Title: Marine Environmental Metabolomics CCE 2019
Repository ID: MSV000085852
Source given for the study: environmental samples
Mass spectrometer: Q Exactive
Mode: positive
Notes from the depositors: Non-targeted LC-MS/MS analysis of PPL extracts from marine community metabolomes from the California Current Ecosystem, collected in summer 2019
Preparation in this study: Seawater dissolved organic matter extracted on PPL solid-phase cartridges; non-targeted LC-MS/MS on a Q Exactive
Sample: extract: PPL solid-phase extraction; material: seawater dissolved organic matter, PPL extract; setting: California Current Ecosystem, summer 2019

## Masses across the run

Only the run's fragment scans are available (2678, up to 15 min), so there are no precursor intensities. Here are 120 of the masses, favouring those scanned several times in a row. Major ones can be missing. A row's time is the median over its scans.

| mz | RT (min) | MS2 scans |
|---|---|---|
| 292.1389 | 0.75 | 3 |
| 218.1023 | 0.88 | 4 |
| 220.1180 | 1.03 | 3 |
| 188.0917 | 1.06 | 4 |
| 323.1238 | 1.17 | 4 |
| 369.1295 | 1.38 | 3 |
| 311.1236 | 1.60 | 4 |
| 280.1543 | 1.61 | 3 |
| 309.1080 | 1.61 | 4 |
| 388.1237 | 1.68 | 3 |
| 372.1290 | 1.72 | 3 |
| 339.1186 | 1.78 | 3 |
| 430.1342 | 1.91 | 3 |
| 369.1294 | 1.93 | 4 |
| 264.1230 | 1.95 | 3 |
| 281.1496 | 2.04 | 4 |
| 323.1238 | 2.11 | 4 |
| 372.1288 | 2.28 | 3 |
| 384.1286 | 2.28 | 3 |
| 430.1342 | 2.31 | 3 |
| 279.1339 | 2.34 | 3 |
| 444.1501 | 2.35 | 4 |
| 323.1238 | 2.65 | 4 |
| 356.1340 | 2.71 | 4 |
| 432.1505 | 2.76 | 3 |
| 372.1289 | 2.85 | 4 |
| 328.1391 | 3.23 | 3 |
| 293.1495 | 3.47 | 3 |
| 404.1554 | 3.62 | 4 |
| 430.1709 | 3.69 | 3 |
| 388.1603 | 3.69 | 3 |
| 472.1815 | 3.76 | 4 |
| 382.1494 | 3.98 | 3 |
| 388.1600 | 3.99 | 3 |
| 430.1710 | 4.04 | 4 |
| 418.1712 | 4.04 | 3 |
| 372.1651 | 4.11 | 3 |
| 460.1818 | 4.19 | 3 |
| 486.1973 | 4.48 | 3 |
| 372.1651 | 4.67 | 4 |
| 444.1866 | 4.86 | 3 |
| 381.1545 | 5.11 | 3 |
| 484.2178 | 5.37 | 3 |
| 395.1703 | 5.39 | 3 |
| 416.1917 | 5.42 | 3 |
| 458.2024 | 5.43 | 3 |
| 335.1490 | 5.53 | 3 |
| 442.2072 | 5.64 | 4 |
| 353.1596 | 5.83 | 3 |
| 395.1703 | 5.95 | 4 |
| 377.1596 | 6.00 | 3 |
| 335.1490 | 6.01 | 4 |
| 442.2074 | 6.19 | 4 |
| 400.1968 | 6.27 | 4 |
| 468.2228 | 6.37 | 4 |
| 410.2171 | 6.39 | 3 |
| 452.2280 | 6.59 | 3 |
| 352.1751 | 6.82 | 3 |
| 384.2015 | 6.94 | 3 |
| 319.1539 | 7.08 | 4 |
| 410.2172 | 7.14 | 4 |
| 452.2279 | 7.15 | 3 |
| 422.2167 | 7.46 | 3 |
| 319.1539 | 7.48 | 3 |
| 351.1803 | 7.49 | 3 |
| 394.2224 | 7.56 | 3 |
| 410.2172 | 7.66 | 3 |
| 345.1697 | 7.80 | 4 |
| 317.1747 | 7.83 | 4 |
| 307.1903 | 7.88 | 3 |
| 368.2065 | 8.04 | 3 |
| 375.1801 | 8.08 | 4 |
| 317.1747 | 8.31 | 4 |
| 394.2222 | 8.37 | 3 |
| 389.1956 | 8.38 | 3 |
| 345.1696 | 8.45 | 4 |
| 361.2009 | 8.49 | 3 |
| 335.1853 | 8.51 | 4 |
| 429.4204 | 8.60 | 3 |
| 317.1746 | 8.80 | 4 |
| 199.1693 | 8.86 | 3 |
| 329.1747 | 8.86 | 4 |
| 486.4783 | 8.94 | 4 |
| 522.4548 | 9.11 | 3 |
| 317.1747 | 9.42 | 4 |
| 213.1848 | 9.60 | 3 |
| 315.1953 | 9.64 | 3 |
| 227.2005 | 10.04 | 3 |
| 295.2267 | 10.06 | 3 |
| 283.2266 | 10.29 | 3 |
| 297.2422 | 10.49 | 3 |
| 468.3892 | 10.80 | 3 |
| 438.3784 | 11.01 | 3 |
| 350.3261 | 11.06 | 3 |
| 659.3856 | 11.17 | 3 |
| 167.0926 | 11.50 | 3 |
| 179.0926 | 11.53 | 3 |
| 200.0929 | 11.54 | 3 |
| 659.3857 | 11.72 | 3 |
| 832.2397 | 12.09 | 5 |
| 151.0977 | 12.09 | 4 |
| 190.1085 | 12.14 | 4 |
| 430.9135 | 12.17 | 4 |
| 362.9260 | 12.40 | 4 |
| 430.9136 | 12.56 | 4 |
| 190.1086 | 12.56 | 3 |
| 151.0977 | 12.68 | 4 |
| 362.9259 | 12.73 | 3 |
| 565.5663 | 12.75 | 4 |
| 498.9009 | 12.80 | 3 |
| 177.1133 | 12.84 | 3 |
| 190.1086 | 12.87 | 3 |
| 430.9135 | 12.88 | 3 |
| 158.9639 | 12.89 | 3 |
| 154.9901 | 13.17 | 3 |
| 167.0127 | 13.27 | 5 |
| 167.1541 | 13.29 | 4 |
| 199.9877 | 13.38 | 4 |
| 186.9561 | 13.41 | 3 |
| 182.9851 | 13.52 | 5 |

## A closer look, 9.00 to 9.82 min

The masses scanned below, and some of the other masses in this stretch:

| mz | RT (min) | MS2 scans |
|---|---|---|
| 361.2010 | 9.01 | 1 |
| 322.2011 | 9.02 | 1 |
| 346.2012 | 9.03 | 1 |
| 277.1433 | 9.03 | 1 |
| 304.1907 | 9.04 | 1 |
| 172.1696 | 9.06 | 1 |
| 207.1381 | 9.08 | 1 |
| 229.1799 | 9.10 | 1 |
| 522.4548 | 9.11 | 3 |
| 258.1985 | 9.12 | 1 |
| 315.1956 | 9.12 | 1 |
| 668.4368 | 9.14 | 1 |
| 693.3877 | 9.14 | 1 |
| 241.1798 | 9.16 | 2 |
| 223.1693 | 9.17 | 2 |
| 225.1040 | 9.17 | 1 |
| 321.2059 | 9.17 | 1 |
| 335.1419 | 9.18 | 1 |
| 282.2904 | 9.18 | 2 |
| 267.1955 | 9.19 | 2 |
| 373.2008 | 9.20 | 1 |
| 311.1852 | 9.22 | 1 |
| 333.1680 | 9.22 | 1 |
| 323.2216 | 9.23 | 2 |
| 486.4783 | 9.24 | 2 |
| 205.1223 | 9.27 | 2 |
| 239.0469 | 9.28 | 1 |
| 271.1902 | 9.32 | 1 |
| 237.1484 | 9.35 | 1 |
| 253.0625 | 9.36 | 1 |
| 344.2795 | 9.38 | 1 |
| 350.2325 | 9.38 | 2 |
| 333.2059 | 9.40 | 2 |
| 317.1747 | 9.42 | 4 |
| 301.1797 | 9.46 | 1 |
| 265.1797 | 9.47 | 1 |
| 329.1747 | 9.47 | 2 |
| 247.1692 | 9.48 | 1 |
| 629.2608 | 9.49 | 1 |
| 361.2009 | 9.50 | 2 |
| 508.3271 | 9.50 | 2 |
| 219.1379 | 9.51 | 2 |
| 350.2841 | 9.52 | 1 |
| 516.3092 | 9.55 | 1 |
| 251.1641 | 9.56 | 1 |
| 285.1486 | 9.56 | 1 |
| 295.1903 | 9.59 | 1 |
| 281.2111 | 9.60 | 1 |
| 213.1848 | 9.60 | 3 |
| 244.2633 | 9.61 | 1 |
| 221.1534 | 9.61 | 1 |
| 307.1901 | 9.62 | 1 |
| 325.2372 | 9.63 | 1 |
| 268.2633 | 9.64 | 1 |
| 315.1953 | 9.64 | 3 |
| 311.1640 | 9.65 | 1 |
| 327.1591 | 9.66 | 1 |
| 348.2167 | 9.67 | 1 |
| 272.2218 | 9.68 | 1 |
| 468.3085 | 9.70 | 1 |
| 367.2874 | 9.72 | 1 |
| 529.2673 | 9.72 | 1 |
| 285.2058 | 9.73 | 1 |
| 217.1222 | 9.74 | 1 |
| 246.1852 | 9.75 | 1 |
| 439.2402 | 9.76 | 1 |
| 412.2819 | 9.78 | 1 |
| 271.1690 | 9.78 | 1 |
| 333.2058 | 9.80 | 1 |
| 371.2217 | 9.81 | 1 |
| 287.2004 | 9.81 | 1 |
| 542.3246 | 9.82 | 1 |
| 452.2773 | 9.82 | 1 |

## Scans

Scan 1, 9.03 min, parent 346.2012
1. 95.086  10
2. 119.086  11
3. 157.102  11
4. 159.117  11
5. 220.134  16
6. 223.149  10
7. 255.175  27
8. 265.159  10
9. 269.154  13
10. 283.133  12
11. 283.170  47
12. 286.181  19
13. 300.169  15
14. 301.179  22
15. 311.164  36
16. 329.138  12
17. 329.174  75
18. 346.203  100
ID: Neutral losses: H2O + NH3 to 311.164, C2H4O2 to 286.181. Fragment formulas: 311.164 C20H23O3+, 286.181 C18H24NO2+, 283.170 C19H23O2+, 255.175 C18H23O+. The ion is C20H28NO4+.

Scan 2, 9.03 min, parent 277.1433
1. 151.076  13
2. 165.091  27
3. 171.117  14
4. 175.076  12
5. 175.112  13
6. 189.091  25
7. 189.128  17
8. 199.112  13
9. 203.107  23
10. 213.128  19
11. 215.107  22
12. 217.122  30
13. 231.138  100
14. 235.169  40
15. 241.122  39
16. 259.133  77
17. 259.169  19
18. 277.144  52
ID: Neutral losses: H2O to 259.133, 2 H2O to 241.122, CH2O2 to 231.138, C2H4O2 to 217.122. Fragments: 259.133 C16H19O3+, 231.138 C15H19O2+. C16H21O4+; most likely C16H20O4 as [M+H]+. No structure assigned.
Chance of each structure:
- CC1=C(C)C(=O)C(CCC2(C)CCC(=O)O2)=C(C)C1=O as [M+H]+, p=0.21
- CC(=CCC1=C(C)C(=O)C(C)=C(C)C1=O)CCC(=O)O as [M+H]+, p=0.16
- Tocopheronic acid, CC1=C(C)C(=O)C(CCC(C)(O)CCC(=O)O)=C(C)C1=O as [M+H-H2O]+, p=0.07
- other, p=0.56

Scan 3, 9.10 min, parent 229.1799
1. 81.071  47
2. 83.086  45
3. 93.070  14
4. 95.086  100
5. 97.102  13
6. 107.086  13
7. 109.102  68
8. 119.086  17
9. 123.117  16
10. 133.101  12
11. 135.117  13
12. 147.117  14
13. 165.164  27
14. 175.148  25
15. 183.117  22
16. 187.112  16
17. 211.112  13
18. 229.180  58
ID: Neutral losses: 3 H2O to 175.148, CH2O2 + H2O to 165.164. Assigned ions: 109.102 C8H13+, 95.086 C7H11+, 81.071 C6H9+. C13H25O3+; most likely C13H24O3 as [M+H]+. No structure assigned.
Chance of each structure for C13H24O3 [M+H]+:
- 12-keto tridecanoic acid, CC(=O)CCCCCCCCCCC(=O)O, p=0.15
- other, p=0.85

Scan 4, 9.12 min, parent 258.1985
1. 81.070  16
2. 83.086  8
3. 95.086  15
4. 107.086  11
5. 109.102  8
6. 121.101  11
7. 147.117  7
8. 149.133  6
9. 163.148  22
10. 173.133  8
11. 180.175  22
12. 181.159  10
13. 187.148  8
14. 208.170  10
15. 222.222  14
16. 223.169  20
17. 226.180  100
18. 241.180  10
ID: Neutral losses: HCl to 222.222. Low-mass fragments fit 173.133 C13H17+, 121.101 C9H13+, 107.086 C8H11+, 95.086 C7H11+, 81.070 C6H9+. No formula scored well. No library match.

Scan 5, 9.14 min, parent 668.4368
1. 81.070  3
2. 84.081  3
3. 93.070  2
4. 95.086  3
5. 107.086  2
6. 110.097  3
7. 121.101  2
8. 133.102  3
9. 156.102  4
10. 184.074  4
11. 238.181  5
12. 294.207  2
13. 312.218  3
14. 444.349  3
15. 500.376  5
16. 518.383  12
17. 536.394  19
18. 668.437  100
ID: Best ion formula, uncertain: C36H62NO10+.

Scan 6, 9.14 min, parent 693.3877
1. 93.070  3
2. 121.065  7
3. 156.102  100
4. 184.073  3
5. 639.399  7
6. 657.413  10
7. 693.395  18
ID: Neutral losses: HCl to 657.413. Low-mass fragments fit 156.102 C8H14NO2+, 121.065 C8H9O+. No formula scored well. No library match.

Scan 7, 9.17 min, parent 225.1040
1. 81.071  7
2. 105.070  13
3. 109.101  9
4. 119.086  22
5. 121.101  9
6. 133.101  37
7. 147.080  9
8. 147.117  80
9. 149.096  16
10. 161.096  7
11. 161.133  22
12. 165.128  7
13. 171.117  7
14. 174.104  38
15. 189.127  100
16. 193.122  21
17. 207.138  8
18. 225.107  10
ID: Neutral losses: HCl to 189.127. Assigned product ions: 189.127 C13H17O+, 161.133 C12H17+, 149.096 C10H13O+, 147.117 C11H15+, 119.086 C9H11+, 105.070 C8H9+. Best ion formula, uncertain: C13H18ClO+.

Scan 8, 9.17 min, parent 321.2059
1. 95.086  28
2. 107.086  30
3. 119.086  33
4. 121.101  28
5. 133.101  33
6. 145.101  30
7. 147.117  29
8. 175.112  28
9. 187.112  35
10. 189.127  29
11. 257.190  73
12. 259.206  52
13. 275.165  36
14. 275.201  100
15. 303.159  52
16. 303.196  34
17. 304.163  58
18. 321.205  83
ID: Neutral losses: H2O to 303.196, CH2O2 to 275.201, C2H6O to 275.165, CH2O2 + H2O to 257.190. Low-mass fragments fit 121.101 C9H13+, 119.086 C9H11+, 107.086 C8H11+, 95.086 C7H11+. No formula scored well. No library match.

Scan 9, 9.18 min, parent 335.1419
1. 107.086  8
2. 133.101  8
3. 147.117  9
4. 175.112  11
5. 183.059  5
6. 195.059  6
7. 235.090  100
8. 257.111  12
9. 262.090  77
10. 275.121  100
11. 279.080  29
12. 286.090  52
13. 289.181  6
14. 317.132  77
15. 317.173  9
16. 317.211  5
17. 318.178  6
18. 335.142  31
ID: Neutral losses: H2O to 317.132, C4H8 to 279.080, C2H4O2 to 275.121. Formula candidates: C17H23N2O3S+, score 0.84. Top candidate: [M+H]+ of C17H22N2O3S. Under C17H23N2O3S+: assigned ions: 317.132 C17H21N2O2S+, 275.121 C15H19N2OS+, 262.090 C14H16NO2S+, 235.090 C12H15N2OS+. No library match.

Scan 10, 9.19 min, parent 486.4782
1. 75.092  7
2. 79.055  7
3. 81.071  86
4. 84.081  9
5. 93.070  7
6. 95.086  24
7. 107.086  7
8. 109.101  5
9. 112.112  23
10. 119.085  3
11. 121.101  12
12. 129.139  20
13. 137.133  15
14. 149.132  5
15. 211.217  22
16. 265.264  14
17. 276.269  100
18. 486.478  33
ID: Fragment formulas: 276.269 C19H34N+, 112.112 C7H14N+, 95.086 C7H11+, 81.071 C6H9+. C32H60N3+; most likely C32H59N3 as [M+H]+. No structure assigned.
Chance of each structure for C32H59N3 [M+H]+:
- CC(C)=CCCC(C)=CCCC(C)=CCNCCCCNCCCNCC=C(C)CCC=C(C)C (in silico), p=0.07
- CC(C)=CCCC(C)=CCCC(C)=CCNCCCCN(CC=C(C)CCC=C(C)C)CCCN (in silico), p=0.03
- other, p=0.90

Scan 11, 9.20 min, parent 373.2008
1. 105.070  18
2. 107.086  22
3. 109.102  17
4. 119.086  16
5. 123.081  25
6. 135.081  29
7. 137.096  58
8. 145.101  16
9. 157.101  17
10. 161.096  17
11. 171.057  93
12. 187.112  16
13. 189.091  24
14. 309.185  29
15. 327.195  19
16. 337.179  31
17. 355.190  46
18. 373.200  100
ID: Neutral losses: CH2O2 + H2O to 309.185. Fragments: 355.190 C22H27O4+, 309.185 C21H25O2+, 189.091 C12H13O2+, 137.096 C9H13O+, 135.081 C9H11O+, 123.081 C8H11O+. The ion is C22H29O5+.

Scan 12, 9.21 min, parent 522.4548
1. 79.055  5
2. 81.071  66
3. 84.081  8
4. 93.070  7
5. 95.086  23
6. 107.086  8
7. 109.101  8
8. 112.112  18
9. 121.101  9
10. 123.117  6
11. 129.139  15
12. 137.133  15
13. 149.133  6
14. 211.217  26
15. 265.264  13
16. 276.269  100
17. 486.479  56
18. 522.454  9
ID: Neutral losses: HCl to 486.479. Low-mass fragments fit 137.133 C10H17+, 129.139 C7H17N2+, 112.112 C7H14N+, 95.086 C7H11+, 81.071 C6H9+. No formula scored well. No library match.

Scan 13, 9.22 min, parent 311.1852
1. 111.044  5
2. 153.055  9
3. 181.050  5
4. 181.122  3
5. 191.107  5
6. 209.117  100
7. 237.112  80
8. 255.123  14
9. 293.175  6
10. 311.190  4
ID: Neutral losses: C4H8 to 255.123. Fragments: 293.175 C17H25O4+, 255.123 C13H19O5+, 237.112 C13H17O4+, 209.117 C12H17O3+, 191.107 C12H15O2+, 153.055 C8H9O3+. C17H27O5+; most likely C17H26O5 as [M+H]+. No structure assigned.

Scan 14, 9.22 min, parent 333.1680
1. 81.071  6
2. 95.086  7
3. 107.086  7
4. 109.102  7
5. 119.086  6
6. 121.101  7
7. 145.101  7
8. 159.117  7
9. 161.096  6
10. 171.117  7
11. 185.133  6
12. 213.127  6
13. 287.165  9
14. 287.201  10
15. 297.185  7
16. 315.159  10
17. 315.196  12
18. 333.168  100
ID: Neutral losses: H2O to 315.159, CH2O2 to 287.165, C6H10O5 to 171.117. C17H26NaO5+; most likely C17H26O5 as [M+Na]+. No structure assigned. This ion alone may not settle the call.

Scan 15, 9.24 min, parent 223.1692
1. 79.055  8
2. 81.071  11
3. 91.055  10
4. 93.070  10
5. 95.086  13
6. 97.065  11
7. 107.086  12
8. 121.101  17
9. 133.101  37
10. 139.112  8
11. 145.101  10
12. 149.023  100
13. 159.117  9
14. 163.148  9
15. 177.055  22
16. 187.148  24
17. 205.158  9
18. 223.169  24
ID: Neutral losses: 2 H2O to 187.148. Assigned ions: 187.148 C14H19+, 121.101 C9H13+, 107.086 C8H11+, 97.065 C6H9O+, 95.086 C7H11+, 81.071 C6H9+. The ion is C14H23O2+.

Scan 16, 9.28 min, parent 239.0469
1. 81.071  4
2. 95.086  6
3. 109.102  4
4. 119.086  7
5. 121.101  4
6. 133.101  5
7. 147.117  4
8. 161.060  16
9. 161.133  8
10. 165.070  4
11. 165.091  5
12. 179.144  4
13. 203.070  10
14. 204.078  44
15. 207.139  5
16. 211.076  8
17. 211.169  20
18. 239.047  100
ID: Neutral losses: HCl to 203.070. Low-mass fragments fit 119.086 C9H11+, 95.086 C7H11+, 81.071 C6H9+. No formula scored well. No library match.

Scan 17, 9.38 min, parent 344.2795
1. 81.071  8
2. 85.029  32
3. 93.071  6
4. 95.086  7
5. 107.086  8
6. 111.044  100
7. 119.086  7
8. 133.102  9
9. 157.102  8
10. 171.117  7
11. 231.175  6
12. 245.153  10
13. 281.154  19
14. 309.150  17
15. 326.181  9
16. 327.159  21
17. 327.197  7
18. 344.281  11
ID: Fragments: 111.044 C6H7O2+, 85.029 C4H5O2+. Best ion formula, uncertain: C19H38NO4+.

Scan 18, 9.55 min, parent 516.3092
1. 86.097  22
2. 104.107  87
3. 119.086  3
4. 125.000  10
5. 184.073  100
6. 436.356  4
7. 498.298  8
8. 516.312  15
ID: Assigned ions: 184.073 C5H15NO4P+, 104.107 C5H14NO+, 86.097 C5H12N+. [M+H]+ of LPC 18:4, C26H46NO7P (rule-based lipid annotation).

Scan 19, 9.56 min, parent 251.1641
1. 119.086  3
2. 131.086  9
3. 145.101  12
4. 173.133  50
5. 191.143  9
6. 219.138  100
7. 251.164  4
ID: Fragments: 219.138 C14H19O2+, 173.133 C13H17+, 131.086 C10H11+. The ion is C15H23O3+.

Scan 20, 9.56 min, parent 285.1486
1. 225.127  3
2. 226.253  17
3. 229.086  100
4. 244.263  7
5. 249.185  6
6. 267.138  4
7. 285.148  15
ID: Assigned product ions: 267.138 C18H19O2+, 229.086 C14H13O3+. The ion is C18H21O3+.

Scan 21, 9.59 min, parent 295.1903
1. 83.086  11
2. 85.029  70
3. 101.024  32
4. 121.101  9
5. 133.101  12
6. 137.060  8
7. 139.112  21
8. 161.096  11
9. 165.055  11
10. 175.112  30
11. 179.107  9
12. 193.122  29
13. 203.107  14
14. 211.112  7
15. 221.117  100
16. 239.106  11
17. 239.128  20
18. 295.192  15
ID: Fragments: 221.117 C13H17O3+, 85.029 C4H5O2+. C17H27O4+; most likely C17H26O4 as [M+H]+. No structure assigned.

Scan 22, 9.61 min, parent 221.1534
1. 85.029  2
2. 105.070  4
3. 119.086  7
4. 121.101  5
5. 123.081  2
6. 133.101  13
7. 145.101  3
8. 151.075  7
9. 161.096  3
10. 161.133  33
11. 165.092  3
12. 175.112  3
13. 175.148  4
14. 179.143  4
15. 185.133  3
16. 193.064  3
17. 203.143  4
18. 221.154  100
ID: Peaks explained: 161.133 C12H17+, 151.075 C9H11O2+. The ion is C14H21O2+.

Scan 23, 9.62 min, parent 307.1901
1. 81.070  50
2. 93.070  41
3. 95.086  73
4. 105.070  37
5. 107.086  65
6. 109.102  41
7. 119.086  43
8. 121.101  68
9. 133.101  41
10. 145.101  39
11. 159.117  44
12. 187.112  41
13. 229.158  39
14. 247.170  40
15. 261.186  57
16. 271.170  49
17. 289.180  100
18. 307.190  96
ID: Fragment formulas: 289.180 C18H25O3+, 95.086 C7H11+. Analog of parthenolide (C=C1C(=O)OC2C1CCC(C)=CCCC1(C)OC21); mass difference +58.0419, +C3H6O. Ion C18H27O4+, neutral C18H26O4. The scaffold is a hypothesis.

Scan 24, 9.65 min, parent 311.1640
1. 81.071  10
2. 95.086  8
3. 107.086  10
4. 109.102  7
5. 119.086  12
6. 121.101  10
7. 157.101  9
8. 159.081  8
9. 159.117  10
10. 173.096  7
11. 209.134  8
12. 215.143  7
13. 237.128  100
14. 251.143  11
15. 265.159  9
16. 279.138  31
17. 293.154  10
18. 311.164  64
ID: Assigned ions: 279.138 C19H19O2+, 237.128 C17H17O+. The ion is C20H23O3+.

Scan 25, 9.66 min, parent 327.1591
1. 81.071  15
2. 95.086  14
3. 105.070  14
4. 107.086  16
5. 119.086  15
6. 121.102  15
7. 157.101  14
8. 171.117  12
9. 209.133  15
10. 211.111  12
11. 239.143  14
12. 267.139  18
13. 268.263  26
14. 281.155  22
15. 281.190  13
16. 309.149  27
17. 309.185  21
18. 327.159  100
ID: Fragment formulas: 309.149 C20H21O3+, 281.155 C19H21O2+. The ion is C20H23O4+.

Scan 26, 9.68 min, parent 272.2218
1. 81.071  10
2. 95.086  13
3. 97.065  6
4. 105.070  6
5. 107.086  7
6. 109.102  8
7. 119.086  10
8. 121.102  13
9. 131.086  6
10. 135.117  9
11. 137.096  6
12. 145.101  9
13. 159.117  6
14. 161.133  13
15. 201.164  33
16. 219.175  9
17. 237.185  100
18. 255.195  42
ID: Assigned ions: 237.185 C15H25O2+, 201.164 C15H21+. C15H30NO3+; most likely C15H26O3 as [M+NH4]+. No structure assigned.

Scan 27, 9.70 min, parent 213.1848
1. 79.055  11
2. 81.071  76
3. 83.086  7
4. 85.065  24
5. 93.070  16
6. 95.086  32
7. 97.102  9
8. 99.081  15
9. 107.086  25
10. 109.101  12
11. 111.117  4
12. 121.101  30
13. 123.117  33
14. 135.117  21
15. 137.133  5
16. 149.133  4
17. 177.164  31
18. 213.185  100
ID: Fragments: 123.117 C9H15+, 95.086 C7H11+, 81.071 C6H9+. C13H25O2+; most likely C13H24O2 as [M+H]+. No structure assigned.

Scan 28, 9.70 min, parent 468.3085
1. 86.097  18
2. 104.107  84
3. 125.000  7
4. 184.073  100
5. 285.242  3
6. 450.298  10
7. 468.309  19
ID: Assigned ions: 450.298 C22H45NO6P+, 184.073 C5H15NO4P+, 125.000 C2H6O4P+, 104.107 C5H14NO+, 86.097 C5H12N+. [M+H]+ of LPC 14:0, C22H46NO7P (rule-based lipid annotation).

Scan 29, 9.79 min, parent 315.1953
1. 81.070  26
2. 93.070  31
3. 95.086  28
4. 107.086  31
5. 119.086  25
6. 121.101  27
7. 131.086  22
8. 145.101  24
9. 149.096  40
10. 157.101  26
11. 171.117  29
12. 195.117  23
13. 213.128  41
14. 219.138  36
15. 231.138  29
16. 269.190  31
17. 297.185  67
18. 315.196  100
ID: Assigned product ions: 297.185 C20H25O2+, 269.190 C19H25O+, 213.128 C15H17O+, 149.096 C10H13O+. The ion is C20H27O3+.

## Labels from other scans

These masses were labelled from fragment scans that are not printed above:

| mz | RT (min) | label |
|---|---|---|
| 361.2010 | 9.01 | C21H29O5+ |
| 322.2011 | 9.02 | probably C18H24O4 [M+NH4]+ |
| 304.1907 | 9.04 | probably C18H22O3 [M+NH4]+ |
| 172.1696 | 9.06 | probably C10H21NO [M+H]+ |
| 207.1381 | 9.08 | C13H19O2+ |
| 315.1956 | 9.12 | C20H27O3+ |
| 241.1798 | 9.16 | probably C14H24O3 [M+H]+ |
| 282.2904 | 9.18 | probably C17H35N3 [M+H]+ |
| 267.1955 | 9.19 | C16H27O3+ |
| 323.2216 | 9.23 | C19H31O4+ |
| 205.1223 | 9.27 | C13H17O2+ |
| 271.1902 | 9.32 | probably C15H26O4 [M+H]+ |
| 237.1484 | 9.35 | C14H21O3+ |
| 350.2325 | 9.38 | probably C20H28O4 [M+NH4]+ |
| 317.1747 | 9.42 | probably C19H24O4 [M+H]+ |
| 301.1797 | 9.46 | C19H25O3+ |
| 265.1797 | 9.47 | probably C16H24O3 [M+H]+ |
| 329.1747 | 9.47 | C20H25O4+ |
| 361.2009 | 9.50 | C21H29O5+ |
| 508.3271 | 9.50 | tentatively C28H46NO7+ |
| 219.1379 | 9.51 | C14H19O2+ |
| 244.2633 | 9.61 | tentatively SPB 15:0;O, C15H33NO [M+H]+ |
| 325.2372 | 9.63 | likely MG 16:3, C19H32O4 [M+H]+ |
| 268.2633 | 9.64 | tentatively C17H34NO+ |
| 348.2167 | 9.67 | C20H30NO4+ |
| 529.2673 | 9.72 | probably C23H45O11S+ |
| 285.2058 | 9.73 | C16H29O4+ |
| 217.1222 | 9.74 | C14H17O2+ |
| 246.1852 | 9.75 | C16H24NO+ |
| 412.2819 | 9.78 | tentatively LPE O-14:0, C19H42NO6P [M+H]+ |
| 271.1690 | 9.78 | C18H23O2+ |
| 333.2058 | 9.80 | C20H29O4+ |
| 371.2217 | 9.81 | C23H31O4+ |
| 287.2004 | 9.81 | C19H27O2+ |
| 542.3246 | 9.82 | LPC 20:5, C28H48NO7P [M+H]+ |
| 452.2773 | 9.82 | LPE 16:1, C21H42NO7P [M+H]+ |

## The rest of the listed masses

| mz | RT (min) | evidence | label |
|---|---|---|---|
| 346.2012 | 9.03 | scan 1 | C20H28NO4+ |
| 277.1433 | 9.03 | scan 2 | probably C16H20O4 [M+H]+ |
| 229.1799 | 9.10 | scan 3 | probably C13H24O3 [M+H]+ |
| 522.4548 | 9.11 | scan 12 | unassigned |
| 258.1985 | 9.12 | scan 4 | unassigned |
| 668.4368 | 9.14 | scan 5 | tentatively C36H62NO10+ |
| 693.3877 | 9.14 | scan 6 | unassigned |
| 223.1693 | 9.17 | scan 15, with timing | probably [M+H-H2O]+ of the molecule that gives 241.1798 (C14H24O3) |
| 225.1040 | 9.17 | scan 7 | tentatively C13H18ClO+ |
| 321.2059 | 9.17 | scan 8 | unassigned |
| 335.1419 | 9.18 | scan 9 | unassigned |
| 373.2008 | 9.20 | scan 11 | C22H29O5+ |
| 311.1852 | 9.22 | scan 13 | probably C17H26O5 [M+H]+ |
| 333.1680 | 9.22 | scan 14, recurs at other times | probably C17H26O5 [M+Na]+ (perhaps background, or a peak's tail) |
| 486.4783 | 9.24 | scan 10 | probably C32H59N3 [M+H]+ |
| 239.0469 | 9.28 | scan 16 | unassigned |
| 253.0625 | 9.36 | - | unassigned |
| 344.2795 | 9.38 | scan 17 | tentatively C19H38NO4+ |
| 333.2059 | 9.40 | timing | probably [M+H]+ of the molecule that gives 350.2325 (C20H28O4) |
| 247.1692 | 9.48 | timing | probably [M+H-H2O]+ of the molecule that gives 265.1797 (C16H24O3) |
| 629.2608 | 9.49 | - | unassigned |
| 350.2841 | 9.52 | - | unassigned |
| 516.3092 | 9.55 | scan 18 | LPC 18:4, C26H46NO7P [M+H]+ |
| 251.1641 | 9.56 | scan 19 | C15H23O3+ |
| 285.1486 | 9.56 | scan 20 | C18H21O3+ |
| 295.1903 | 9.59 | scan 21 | probably C17H26O4 [M+H]+ |
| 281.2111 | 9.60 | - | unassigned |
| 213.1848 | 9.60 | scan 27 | probably C13H24O2 [M+H]+ |
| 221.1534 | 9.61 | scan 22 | C14H21O2+ |
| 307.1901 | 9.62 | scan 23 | C18H27O4+ |
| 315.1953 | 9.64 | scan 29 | C20H27O3+ |
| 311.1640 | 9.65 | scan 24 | C20H23O3+ |
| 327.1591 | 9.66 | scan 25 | C20H23O4+ |
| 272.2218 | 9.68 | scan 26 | probably C15H26O3 [M+NH4]+ |
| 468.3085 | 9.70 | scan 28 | LPC 14:0, C22H46NO7P [M+H]+ |
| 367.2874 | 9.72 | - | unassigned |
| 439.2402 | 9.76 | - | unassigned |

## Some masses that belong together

- At 9.16 min, 2 masses probably come from one molecule, C14H24O3: 241.1798 [M+H]+ and 223.1693 [M+H-H2O]+.
- At 9.38 min, 2 masses probably come from one molecule, C20H28O4: 350.2325 [M+NH4]+ and 333.2059 [M+H]+.
- At 9.47 min, 2 masses probably come from one molecule, C16H24O3: 265.1797 [M+H]+ and 247.1692 [M+H-H2O]+.